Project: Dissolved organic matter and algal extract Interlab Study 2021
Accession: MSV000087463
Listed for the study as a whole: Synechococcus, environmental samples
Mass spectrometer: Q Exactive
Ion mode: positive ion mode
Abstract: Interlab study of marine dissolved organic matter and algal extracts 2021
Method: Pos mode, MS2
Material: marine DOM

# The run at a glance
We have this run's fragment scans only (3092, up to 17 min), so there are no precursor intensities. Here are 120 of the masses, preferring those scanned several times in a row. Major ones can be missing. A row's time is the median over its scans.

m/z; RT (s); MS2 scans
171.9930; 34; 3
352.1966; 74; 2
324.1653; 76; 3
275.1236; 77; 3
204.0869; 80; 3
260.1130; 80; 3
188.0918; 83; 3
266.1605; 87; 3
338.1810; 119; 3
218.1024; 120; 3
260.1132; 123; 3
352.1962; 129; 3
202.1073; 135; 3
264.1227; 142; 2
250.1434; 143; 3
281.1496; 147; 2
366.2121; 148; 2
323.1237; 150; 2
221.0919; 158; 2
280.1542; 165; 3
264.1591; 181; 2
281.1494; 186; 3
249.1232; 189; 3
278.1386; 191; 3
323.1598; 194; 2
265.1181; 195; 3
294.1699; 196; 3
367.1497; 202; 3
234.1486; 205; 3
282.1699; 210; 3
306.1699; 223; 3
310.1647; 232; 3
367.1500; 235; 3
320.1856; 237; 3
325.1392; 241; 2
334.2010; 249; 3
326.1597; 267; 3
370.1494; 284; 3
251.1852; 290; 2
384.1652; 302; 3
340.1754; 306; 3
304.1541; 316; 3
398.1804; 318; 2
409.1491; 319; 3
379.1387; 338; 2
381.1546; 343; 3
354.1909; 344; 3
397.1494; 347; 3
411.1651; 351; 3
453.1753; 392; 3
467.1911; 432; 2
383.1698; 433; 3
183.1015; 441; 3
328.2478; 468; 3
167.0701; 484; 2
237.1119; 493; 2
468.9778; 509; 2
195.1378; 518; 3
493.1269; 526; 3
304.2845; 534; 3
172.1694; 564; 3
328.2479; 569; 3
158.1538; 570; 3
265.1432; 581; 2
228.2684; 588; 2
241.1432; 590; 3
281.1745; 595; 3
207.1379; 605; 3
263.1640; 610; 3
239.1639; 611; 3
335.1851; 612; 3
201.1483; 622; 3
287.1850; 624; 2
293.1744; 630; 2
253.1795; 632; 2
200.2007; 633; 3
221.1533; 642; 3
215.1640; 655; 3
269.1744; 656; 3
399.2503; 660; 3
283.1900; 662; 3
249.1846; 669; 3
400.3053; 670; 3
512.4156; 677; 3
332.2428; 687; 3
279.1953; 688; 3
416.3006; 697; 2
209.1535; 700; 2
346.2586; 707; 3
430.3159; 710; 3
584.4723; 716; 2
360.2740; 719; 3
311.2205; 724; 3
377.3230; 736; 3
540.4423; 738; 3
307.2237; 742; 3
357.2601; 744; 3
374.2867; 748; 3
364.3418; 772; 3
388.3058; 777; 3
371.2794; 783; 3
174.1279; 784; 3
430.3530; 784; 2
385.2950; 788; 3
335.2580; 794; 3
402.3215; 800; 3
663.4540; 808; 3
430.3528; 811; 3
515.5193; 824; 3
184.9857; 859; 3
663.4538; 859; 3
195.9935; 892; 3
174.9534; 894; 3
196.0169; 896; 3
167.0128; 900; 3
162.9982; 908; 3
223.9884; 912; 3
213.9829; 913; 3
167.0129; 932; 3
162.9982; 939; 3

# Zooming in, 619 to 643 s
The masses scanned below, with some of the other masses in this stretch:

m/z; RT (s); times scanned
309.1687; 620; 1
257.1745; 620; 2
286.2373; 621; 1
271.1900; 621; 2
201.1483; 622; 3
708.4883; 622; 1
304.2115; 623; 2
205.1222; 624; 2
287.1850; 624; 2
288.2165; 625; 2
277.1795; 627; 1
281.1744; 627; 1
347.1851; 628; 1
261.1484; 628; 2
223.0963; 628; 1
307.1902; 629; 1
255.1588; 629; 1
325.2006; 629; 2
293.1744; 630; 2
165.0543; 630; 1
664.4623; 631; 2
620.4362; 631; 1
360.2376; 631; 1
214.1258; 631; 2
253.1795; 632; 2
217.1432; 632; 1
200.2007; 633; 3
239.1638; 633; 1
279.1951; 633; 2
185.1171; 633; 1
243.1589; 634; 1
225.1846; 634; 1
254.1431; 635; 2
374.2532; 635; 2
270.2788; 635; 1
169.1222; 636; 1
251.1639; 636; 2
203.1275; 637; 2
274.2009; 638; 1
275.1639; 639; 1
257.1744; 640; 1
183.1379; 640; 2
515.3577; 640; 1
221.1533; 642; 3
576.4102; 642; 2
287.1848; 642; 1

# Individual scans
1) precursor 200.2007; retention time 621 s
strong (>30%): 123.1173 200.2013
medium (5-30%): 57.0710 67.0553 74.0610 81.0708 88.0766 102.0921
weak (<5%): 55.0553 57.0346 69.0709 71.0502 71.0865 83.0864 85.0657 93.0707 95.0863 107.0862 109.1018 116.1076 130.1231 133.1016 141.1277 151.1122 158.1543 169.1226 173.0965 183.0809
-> Likely formula C12H25NO ([M+H]+, ion C12H26NO+).
Annotated peaks:
- 55.0553 C4H7+
- 57.0346 C3H5O+
- 57.0710 C4H9+
- 67.0553 C5H7+
- 69.0709 C5H9+
- 71.0502 C4H7O+
- 71.0865 C5H11+
- 74.0610 C3H8NO+
- 81.0708 C6H9+
- 83.0864 C6H11+
- 85.0657 C5H9O+
- 88.0766 C4H10NO+
- 93.0707 C7H9+
- 95.0863 C7H11+
- 102.0921 C5H12NO+ (loss of C7H14)
- 107.0862 C8H11+
- 109.1018 C8H13+
- 116.1076 C6H14NO+ (loss of C6H12)
- 123.1173 C9H15+
- 141.1277 C9H17O+ (loss of C3H9N)
- 158.1543 C9H20NO+ (loss of C3H6)
- 200.2013 precursor

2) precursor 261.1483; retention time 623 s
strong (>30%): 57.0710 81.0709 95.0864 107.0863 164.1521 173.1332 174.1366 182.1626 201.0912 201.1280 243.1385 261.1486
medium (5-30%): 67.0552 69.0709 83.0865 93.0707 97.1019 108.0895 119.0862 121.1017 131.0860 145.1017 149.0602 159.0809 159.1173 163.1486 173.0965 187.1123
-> The ion is C16H21O3+.
Annotated peaks:
- 57.0710 C4H9+
- 67.0552 C5H7+
- 69.0709 C5H9+
- 81.0709 C6H9+
- 83.0865 C6H11+
- 93.0707 C7H9+
- 95.0864 C7H11+
- 97.1019 C7H13+
- 107.0863 C8H11+
- 119.0862 C9H11+
- 131.0860 C10H11+
- 149.0602 C9H9O2+
- 159.0809 C11H11O+
- 159.1173 C12H15+
- 163.1486 C12H19+ (loss of C4H2O3)
- 173.0965 C12H13O+ (loss of C4H8O2)
- 173.1332 C13H17+ (loss of C3H4O3)
- 187.1123 C13H15O+ (loss of C3H6O2)
- 201.0912 C13H13O2+ (loss of C3H8O)
- 201.1280 C14H17O+ (loss of C2H4O2)
- 243.1385 C16H19O2+ (loss of H2O)
- 261.1486 precursor

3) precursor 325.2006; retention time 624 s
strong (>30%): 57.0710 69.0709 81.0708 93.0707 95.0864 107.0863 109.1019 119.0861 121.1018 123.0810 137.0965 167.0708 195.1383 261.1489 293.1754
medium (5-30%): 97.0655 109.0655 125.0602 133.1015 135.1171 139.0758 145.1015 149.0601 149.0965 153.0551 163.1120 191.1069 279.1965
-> Likely formula C18H28O5 ([M+H]+, ion C18H29O5+).
Annotated peaks:
- 57.0710 C4H9+
- 69.0709 C5H9+
- 81.0708 C6H9+
- 93.0707 C7H9+
- 95.0864 C7H11+
- 97.0655 C6H9O+
- 107.0863 C8H11+
- 109.0655 C7H9O+
- 109.1019 C8H13+
- 119.0861 C9H11+
- 125.0602 C7H9O2+
- 135.1171 C10H15+
- 137.0965 C9H13O+
- 139.0758 C8H11O2+
- 149.0601 C9H9O2+
- 149.0965 C10H13O+
- 153.0551 C8H9O3+
- 163.1120 C11H15O+
- 167.0708 C9H11O3+
- 191.1069 C12H15O2+
- 195.1383 C12H19O2+
- 261.1489 C16H21O3+
- 279.1965 C17H27O3+ (loss of CH2O2)
- 293.1754 C17H25O4+ (loss of CH4O)

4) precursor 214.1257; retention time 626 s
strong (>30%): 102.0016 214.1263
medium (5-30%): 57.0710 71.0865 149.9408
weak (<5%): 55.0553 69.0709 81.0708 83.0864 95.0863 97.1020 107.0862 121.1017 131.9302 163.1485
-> C11H19NOS, seen as [M+H]+; assigned to Octhilinone, CCCCCCCCn1sccc1=O.
Annotated peaks:
- 57.0710 C4H9+ (piece *CCCC)
- 71.0865 C5H11+ (piece *CCCCC)
- 102.0016 C3H4NOS+
- 214.1263 precursor
Ranked candidates for C11H19NOS [M+H]+:
- Octhilinone, CCCCCCCCn1sccc1=O 0.94
- other 0.06

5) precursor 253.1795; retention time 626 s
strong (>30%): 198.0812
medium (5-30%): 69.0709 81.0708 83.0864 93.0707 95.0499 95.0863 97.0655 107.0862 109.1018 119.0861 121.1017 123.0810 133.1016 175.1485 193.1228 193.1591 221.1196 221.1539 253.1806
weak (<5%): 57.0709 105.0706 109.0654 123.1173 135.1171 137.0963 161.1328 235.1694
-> The ion is C15H25O3+. Much of the strong signal is not assigned to this ion.

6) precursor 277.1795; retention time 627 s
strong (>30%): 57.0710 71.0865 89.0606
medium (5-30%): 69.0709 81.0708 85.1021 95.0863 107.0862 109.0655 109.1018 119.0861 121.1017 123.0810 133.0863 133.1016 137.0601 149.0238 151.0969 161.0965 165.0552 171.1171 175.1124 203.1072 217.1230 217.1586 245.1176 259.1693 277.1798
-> Likely formula C17H24O3 ([M+H]+, ion C17H25O3+).
Annotated peaks:
- 57.0710 C4H9+
- 69.0709 C5H9+
- 71.0865 C5H11+
- 81.0708 C6H9+
- 85.1021 C6H13+
- 95.0863 C7H11+
- 107.0862 C8H11+
- 109.0655 C7H9O+
- 109.1018 C8H13+
- 119.0861 C9H11+
- 137.0601 C8H9O2+
- 149.0238 C8H5O3+
- 161.0965 C11H13O+
- 165.0552 C9H9O3+
- 171.1171 C13H15+
- 175.1124 C12H15O+
- 203.1072 C13H15O2+ (loss of C4H10O)
- 217.1230 C14H17O2+ (loss of C3H8O)
- 277.1798 precursor

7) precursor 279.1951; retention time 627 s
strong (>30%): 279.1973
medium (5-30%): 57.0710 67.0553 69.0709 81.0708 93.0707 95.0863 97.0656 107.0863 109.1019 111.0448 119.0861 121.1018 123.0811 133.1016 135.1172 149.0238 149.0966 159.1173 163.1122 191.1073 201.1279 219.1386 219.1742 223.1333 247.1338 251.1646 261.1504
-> The ion is C17H27O3+.
Annotated peaks:
- 57.0710 C4H9+
- 67.0553 C5H7+
- 69.0709 C5H9+
- 81.0708 C6H9+
- 93.0707 C7H9+
- 95.0863 C7H11+
- 97.0656 C6H9O+
- 107.0863 C8H11+
- 109.1019 C8H13+
- 111.0448 C6H7O2+
- 119.0861 C9H11+
- 135.1172 C10H15+
- 149.0966 C10H13O+
- 159.1173 C12H15+
- 163.1122 C11H15O+
- 191.1073 C12H15O2+ (loss of C5H12O)
- 201.1279 C14H17O+
- 219.1386 C14H19O2+ (loss of C3H8O)
- 223.1333 C13H19O3+ (loss of C4H8)
- 251.1646 C15H23O3+ (loss of C2H4)
- 279.1973 precursor

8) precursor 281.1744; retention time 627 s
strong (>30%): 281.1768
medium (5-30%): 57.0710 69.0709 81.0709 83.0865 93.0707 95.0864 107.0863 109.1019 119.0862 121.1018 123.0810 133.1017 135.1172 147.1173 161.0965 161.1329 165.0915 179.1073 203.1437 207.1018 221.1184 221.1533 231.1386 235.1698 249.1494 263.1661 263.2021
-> The ion is C16H25O4+.
Annotated peaks:
- 57.0710 C4H9+
- 69.0709 C5H9+
- 81.0709 C6H9+
- 83.0865 C6H11+
- 93.0707 C7H9+
- 95.0864 C7H11+
- 107.0863 C8H11+
- 109.1019 C8H13+
- 119.0862 C9H11+
- 135.1172 C10H15+
- 147.1173 C11H15+
- 161.0965 C11H13O+
- 161.1329 C12H17+
- 165.0915 C10H13O2+
- 179.1073 C11H15O2+
- 203.1437 C14H19O+ (loss of C2H6O3)
- 207.1018 C12H15O3+ (loss of C4H10O)
- 221.1184 C13H17O3+ (loss of C3H8O)
- 231.1386 C15H19O2+
- 235.1698 C15H23O2+ (loss of CH2O2)
- 249.1494 C15H21O3+ (loss of CH4O)
- 263.1661 C16H23O3+ (loss of H2O)
- 281.1768 precursor

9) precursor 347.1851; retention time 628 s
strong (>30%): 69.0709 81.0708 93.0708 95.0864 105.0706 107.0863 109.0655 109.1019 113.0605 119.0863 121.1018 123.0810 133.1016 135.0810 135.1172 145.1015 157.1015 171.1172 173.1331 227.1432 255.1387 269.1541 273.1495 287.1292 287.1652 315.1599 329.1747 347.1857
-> Best ion formula, uncertain: C20H27O5+. This spectrum alone may not be enough to confirm it.
Annotated peaks:
- 69.0709 C5H9+
- 81.0708 C6H9+
- 93.0708 C7H9+
- 95.0864 C7H11+
- 105.0706 C8H9+
- 107.0863 C8H11+
- 109.0655 C7H9O+
- 109.1019 C8H13+
- 113.0605 C6H9O2+
- 119.0863 C9H11+
- 135.1172 C10H15+
- 157.1015 C12H13+
- 171.1172 C13H15+
- 173.1331 C13H17+
- 227.1432 C16H19O+
- 255.1387 C17H19O2+ (loss of C3H8O3)
- 269.1541 C18H21O2+ (loss of C2H6O3)
- 273.1495 C17H21O3+ (loss of C3H6O2)
- 287.1292 C17H19O4+ (loss of C3H8O)
- 287.1652 C18H23O3+ (loss of C2H4O2)
- 315.1599 C19H23O4+ (loss of CH4O)
- 347.1857 precursor

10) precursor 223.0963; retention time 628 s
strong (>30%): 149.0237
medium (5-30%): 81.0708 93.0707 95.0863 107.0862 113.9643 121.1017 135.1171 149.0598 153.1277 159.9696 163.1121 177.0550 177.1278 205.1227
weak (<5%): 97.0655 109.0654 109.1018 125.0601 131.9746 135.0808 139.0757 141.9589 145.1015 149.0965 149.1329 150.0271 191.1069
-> [M+H]+ of C12H14O4; a weak lead is Diethyl phthalate, CCOC(=O)c1ccccc1C(=O)OCC or something close to it.
Annotated peaks:
- 81.0708 C6H9+
- 93.0707 C7H9+
- 95.0863 C7H11+
- 97.0655 C6H9O+
- 107.0862 C8H11+
- 125.0601 C7H9O2+ (loss of C5H6O2)
- 135.1171 C10H15+ (loss of C2O4)
- 149.0237 C8H5O3+ (loss of C4H10O)
- 149.0598 C9H9O2+ (loss of C3H6O2)
- 149.0965 C10H13O+ (loss of C2H2O3)
- 177.0550 C10H9O3+ (loss of C2H6O)
Ranked candidates for C12H14O4 [M+H]+:
- Diethyl phthalate, CCOC(=O)c1ccccc1C(=O)OCC 0.45
- other 0.55

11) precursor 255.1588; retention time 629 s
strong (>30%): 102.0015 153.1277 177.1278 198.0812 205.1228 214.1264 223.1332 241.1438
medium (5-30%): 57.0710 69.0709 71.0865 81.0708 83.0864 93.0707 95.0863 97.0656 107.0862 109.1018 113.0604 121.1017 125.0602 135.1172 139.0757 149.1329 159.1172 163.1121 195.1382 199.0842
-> The ion is C14H23O4+.
Annotated peaks:
- 57.0710 C4H9+
- 69.0709 C5H9+
- 71.0865 C5H11+
- 81.0708 C6H9+
- 83.0864 C6H11+
- 93.0707 C7H9+
- 95.0863 C7H11+
- 97.0656 C6H9O+
- 107.0862 C8H11+
- 109.1018 C8H13+
- 113.0604 C6H9O2+
- 125.0602 C7H9O2+
- 135.1172 C10H15+
- 139.0757 C8H11O2+
- 149.1329 C11H17+
- 153.1277 C10H17O+
- 159.1172 C12H15+
- 163.1121 C11H15O+ (loss of C3H8O3)
- 177.1278 C12H17O+ (loss of C2H6O3)
- 195.1382 C12H19O2+ (loss of C2H4O2)
- 205.1228 C13H17O2+
- 223.1332 C13H19O3+ (loss of CH4O)
- 241.1438 C13H21O4+ (loss of CH2)

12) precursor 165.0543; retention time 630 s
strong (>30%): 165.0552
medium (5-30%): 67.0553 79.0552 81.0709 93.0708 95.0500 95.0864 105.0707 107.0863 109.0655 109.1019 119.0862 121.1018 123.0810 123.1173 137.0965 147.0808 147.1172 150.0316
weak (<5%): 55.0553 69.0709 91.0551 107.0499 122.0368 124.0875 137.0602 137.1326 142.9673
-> The ion is C9H9O3+.

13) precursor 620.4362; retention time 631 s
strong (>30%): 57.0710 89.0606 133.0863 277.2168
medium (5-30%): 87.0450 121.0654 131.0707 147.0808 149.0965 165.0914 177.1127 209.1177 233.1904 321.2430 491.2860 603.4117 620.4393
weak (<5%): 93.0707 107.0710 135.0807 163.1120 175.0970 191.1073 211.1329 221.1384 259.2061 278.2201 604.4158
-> Likely formula C32H58O10 ([M+NH4]+, ion C32H62NO10+).
Annotated peaks:
- 57.0710 C4H9+
- 87.0450 C4H7O2+
- 89.0606 C4H9O2+
- 121.0654 C8H9O+
- 131.0707 C6H11O3+
- 147.0808 C10H11O+
- 149.0965 C10H13O+
- 165.0914 C10H13O2+
- 177.1127 C8H17O4+
- 209.1177 C12H17O3+
- 233.1904 C16H25O+
- 277.2168 C18H29O2+
- 321.2430 C20H33O3+
- 491.2860 C24H43O10+
- 603.4117 C32H59O10+ (loss of NH3)
- 620.4393 precursor
Ranked candidates for C32H58O10 [M+NH4]+:
- Igepal CA, CC(C)(C)CC(C)(C)c1ccc(OCCOCCOCCOCCOCCOCCOCCOCCOCCO)cc1 0.48
- CCCCCCCCc1ccc(OCCOCCOCCOCCOCCOCCOCCOCCOCCO)cc1 0.10
- other 0.42

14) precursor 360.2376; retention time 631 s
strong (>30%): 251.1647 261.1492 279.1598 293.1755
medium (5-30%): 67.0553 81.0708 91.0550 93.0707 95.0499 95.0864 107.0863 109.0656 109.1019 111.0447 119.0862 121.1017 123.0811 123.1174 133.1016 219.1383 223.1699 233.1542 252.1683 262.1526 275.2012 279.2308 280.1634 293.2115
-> Likely formula C18H30O6 ([M+NH4]+, ion C18H34NO6+).
Annotated peaks:
- 67.0553 C5H7+
- 81.0708 C6H9+
- 91.0550 C7H7+
- 93.0707 C7H9+
- 95.0499 C6H7O+
- 95.0864 C7H11+
- 107.0863 C8H11+
- 109.0656 C7H9O+
- 109.1019 C8H13+
- 111.0447 C6H7O2+
- 119.0862 C9H11+
- 123.1174 C9H15+
- 223.1699 C14H23O2+
- 233.1542 C15H21O2+
- 251.1647 C15H23O3+
- 261.1492 C16H21O3+
- 279.1598 C16H23O4+
- 293.1755 C17H25O4+

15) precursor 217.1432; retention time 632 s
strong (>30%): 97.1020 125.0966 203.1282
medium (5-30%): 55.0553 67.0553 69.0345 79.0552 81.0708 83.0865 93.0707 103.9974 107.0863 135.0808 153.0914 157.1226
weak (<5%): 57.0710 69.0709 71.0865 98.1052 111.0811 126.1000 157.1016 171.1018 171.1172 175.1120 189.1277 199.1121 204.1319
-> Likely Dimethyl azelate, COC(=O)CCCCCCCC(=O)OC (C11H20O4, [M+H]+).
Annotated peaks:
- 55.0553 C4H7+
- 67.0553 C5H7+
- 69.0345 C4H5O+
- 69.0709 C5H9+
- 79.0552 C6H7+
- 81.0708 C6H9+
- 83.0865 C6H11+
- 93.0707 C7H9+
- 97.1020 C7H13+
- 107.0863 C8H11+
- 111.0811 C7H11O+
- 125.0966 C8H13O+ (loss of C3H8O3)
- 153.0914 C9H13O2+
- 157.1226 C9H17O2+ (piece *CCCCCCCC(=O)OC)
- 171.1018 C9H15O3+ (loss of C2H6O)
- 203.1282 C10H19O4+ (loss of CH2)
Ranked candidates for C11H20O4 [M+H]+:
- Dimethyl azelate, COC(=O)CCCCCCCC(=O)OC 0.70
- 10-Methoxy-10-oxodecanoic acid, COC(=O)CCCCCCCCC(=O)O 0.04
- other 0.26

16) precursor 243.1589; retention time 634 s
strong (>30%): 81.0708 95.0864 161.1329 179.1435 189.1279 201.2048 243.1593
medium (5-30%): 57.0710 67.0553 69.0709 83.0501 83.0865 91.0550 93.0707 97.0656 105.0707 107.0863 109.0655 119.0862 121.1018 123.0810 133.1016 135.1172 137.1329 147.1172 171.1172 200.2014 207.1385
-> Likely formula C13H22O4 ([M+H]+, ion C13H23O4+).
Annotated peaks:
- 57.0710 C4H9+
- 67.0553 C5H7+
- 69.0709 C5H9+
- 81.0708 C6H9+
- 83.0501 C5H7O+
- 83.0865 C6H11+
- 91.0550 C7H7+
- 93.0707 C7H9+
- 95.0864 C7H11+
- 97.0656 C6H9O+
- 105.0707 C8H9+
- 107.0863 C8H11+
- 109.0655 C7H9O+
- 119.0862 C9H11+
- 135.1172 C10H15+
- 137.1329 C10H17+
- 147.1172 C11H15+
- 161.1329 C12H17+
- 171.1172 C13H15+
- 179.1435 C12H19O+ (loss of CH2O2 + H2O)
- 189.1279 C13H17O+ (loss of 3 H2O)
- 207.1385 C13H19O2+ (loss of 2 H2O)
- 243.1593 precursor

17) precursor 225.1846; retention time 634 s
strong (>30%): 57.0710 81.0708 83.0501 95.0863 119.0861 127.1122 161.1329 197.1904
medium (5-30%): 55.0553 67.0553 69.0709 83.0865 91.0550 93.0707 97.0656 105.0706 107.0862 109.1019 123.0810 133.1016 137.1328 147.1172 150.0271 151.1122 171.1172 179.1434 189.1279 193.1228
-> Best ion formula, uncertain: C14H25O2+.
Annotated peaks:
- 55.0553 C4H7+
- 57.0710 C4H9+
- 67.0553 C5H7+
- 69.0709 C5H9+
- 81.0708 C6H9+
- 83.0501 C5H7O+
- 83.0865 C6H11+
- 91.0550 C7H7+
- 93.0707 C7H9+
- 95.0863 C7H11+
- 97.0656 C6H9O+
- 105.0706 C8H9+
- 107.0862 C8H11+
- 109.1019 C8H13+
- 119.0861 C9H11+
- 127.1122 C8H15O+ (loss of C6H10O)
- 137.1328 C10H17+ (loss of C4H8O2)
- 147.1172 C11H15+
- 151.1122 C10H15O+ (loss of C4H10O)
- 161.1329 C12H17+
- 179.1434 C12H19O+ (loss of C2H6O)
- 197.1904 C13H25O+ (loss of CO)

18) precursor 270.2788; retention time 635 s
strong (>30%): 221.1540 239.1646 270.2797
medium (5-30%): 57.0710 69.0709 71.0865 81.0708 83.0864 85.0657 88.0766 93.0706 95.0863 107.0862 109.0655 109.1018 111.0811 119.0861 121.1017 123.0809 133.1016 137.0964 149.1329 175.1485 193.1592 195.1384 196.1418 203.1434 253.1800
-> The ion is C17H36NO+. Another ion of the same compound would help confirm this.

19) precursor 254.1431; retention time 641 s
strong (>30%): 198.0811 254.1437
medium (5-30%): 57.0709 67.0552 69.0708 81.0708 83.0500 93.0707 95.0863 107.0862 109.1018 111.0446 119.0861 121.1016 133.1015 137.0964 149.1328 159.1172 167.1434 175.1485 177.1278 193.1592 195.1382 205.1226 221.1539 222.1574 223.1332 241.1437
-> [M+H]+ of C11H19N5S; a weak lead is Irgarol, CSc1nc(NC2CC2)nc(NC(C)(C)C)n1 or something close to it.
Annotated peaks:
- 57.0709 C4H9+
- 67.0552 C5H7+
- 69.0708 C5H9+
- 81.0708 C6H9+
- 93.0707 C7H9+
- 95.0863 C7H11+
- 107.0862 C8H11+
- 109.1018 C8H13+
- 198.0811 C7H12N5S+ (loss of C4H8)
- 254.1437 precursor
Ranked candidates for C11H19N5S [M+H]+:
- Irgarol, CSc1nc(NC2CC2)nc(NC(C)(C)C)n1 0.10
- other 0.90

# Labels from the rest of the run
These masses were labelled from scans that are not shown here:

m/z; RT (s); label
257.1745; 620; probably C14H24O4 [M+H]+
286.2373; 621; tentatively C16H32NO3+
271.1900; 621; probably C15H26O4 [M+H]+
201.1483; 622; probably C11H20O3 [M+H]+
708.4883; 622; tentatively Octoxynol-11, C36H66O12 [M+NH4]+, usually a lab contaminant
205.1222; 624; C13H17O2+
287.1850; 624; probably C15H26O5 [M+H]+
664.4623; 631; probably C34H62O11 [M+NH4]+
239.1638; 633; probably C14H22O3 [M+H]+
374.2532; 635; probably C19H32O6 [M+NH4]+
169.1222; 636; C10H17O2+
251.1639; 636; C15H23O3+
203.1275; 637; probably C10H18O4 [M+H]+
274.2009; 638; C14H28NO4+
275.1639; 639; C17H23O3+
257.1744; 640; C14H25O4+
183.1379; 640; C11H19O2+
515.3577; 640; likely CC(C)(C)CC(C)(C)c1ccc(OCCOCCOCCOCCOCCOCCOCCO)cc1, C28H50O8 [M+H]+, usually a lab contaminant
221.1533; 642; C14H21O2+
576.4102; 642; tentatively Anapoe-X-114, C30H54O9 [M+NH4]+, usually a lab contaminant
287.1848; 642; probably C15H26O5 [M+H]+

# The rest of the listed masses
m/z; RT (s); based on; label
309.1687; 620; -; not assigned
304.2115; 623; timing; probably [M+NH4]+ of the molecule that gives 287.1850 (C15H26O5)
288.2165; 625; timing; probably [M+NH4]+ of the molecule that gives 271.1900 (C15H26O4)
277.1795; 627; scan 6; probably C17H24O3 [M+H]+
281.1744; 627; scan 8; C16H25O4+
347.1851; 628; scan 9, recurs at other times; tentatively C20H27O5+ (perhaps background, or a peak's tail)
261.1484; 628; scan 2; C16H21O3+
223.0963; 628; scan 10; tentatively Diethyl phthalate or an isomer, C12H14O4 [M+H]+, usually a lab contaminant
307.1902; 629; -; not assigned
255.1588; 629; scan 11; C14H23O4+
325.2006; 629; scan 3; probably C18H28O5 [M+H]+
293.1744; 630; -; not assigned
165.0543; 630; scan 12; probably C9H9O3+
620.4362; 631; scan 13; probably C32H58O10 [M+NH4]+
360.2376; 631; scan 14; probably C18H30O6 [M+NH4]+
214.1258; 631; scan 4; Octhilinone, C11H19NOS [M+H]+, usually a lab contaminant
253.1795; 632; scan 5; probably C15H25O3+ (the spectrum may be mixed)
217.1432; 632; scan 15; likely Dimethyl azelate, C11H20O4 [M+H]+
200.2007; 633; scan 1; probably C12H25NO [M+H]+
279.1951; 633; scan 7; C17H27O3+
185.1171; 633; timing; probably [M+H-H2O]+ of the molecule that gives 203.1275 (C10H18O4)
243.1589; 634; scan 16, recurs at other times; probably C13H22O4 [M+H]+ (perhaps background, or a peak's tail)
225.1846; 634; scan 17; tentatively C14H25O2+
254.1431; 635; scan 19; tentatively Irgarol or an isomer, C11H19N5S [M+H]+
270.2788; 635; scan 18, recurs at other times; probably C17H36NO+ (perhaps background, or a peak's tail)

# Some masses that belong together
- At 621 s, 2 masses probably come from one molecule, C15H26O4: 271.1900 [M+H]+ and 288.2165 [M+NH4]+.
- At 624 s, 2 masses probably come from one molecule, C15H26O5: 287.1850 [M+H]+ and 304.2115 [M+NH4]+.
- At 637 s, 2 masses probably come from one molecule, C10H18O4: 203.1275 [M+H]+ and 185.1171 [M+H-H2O]+.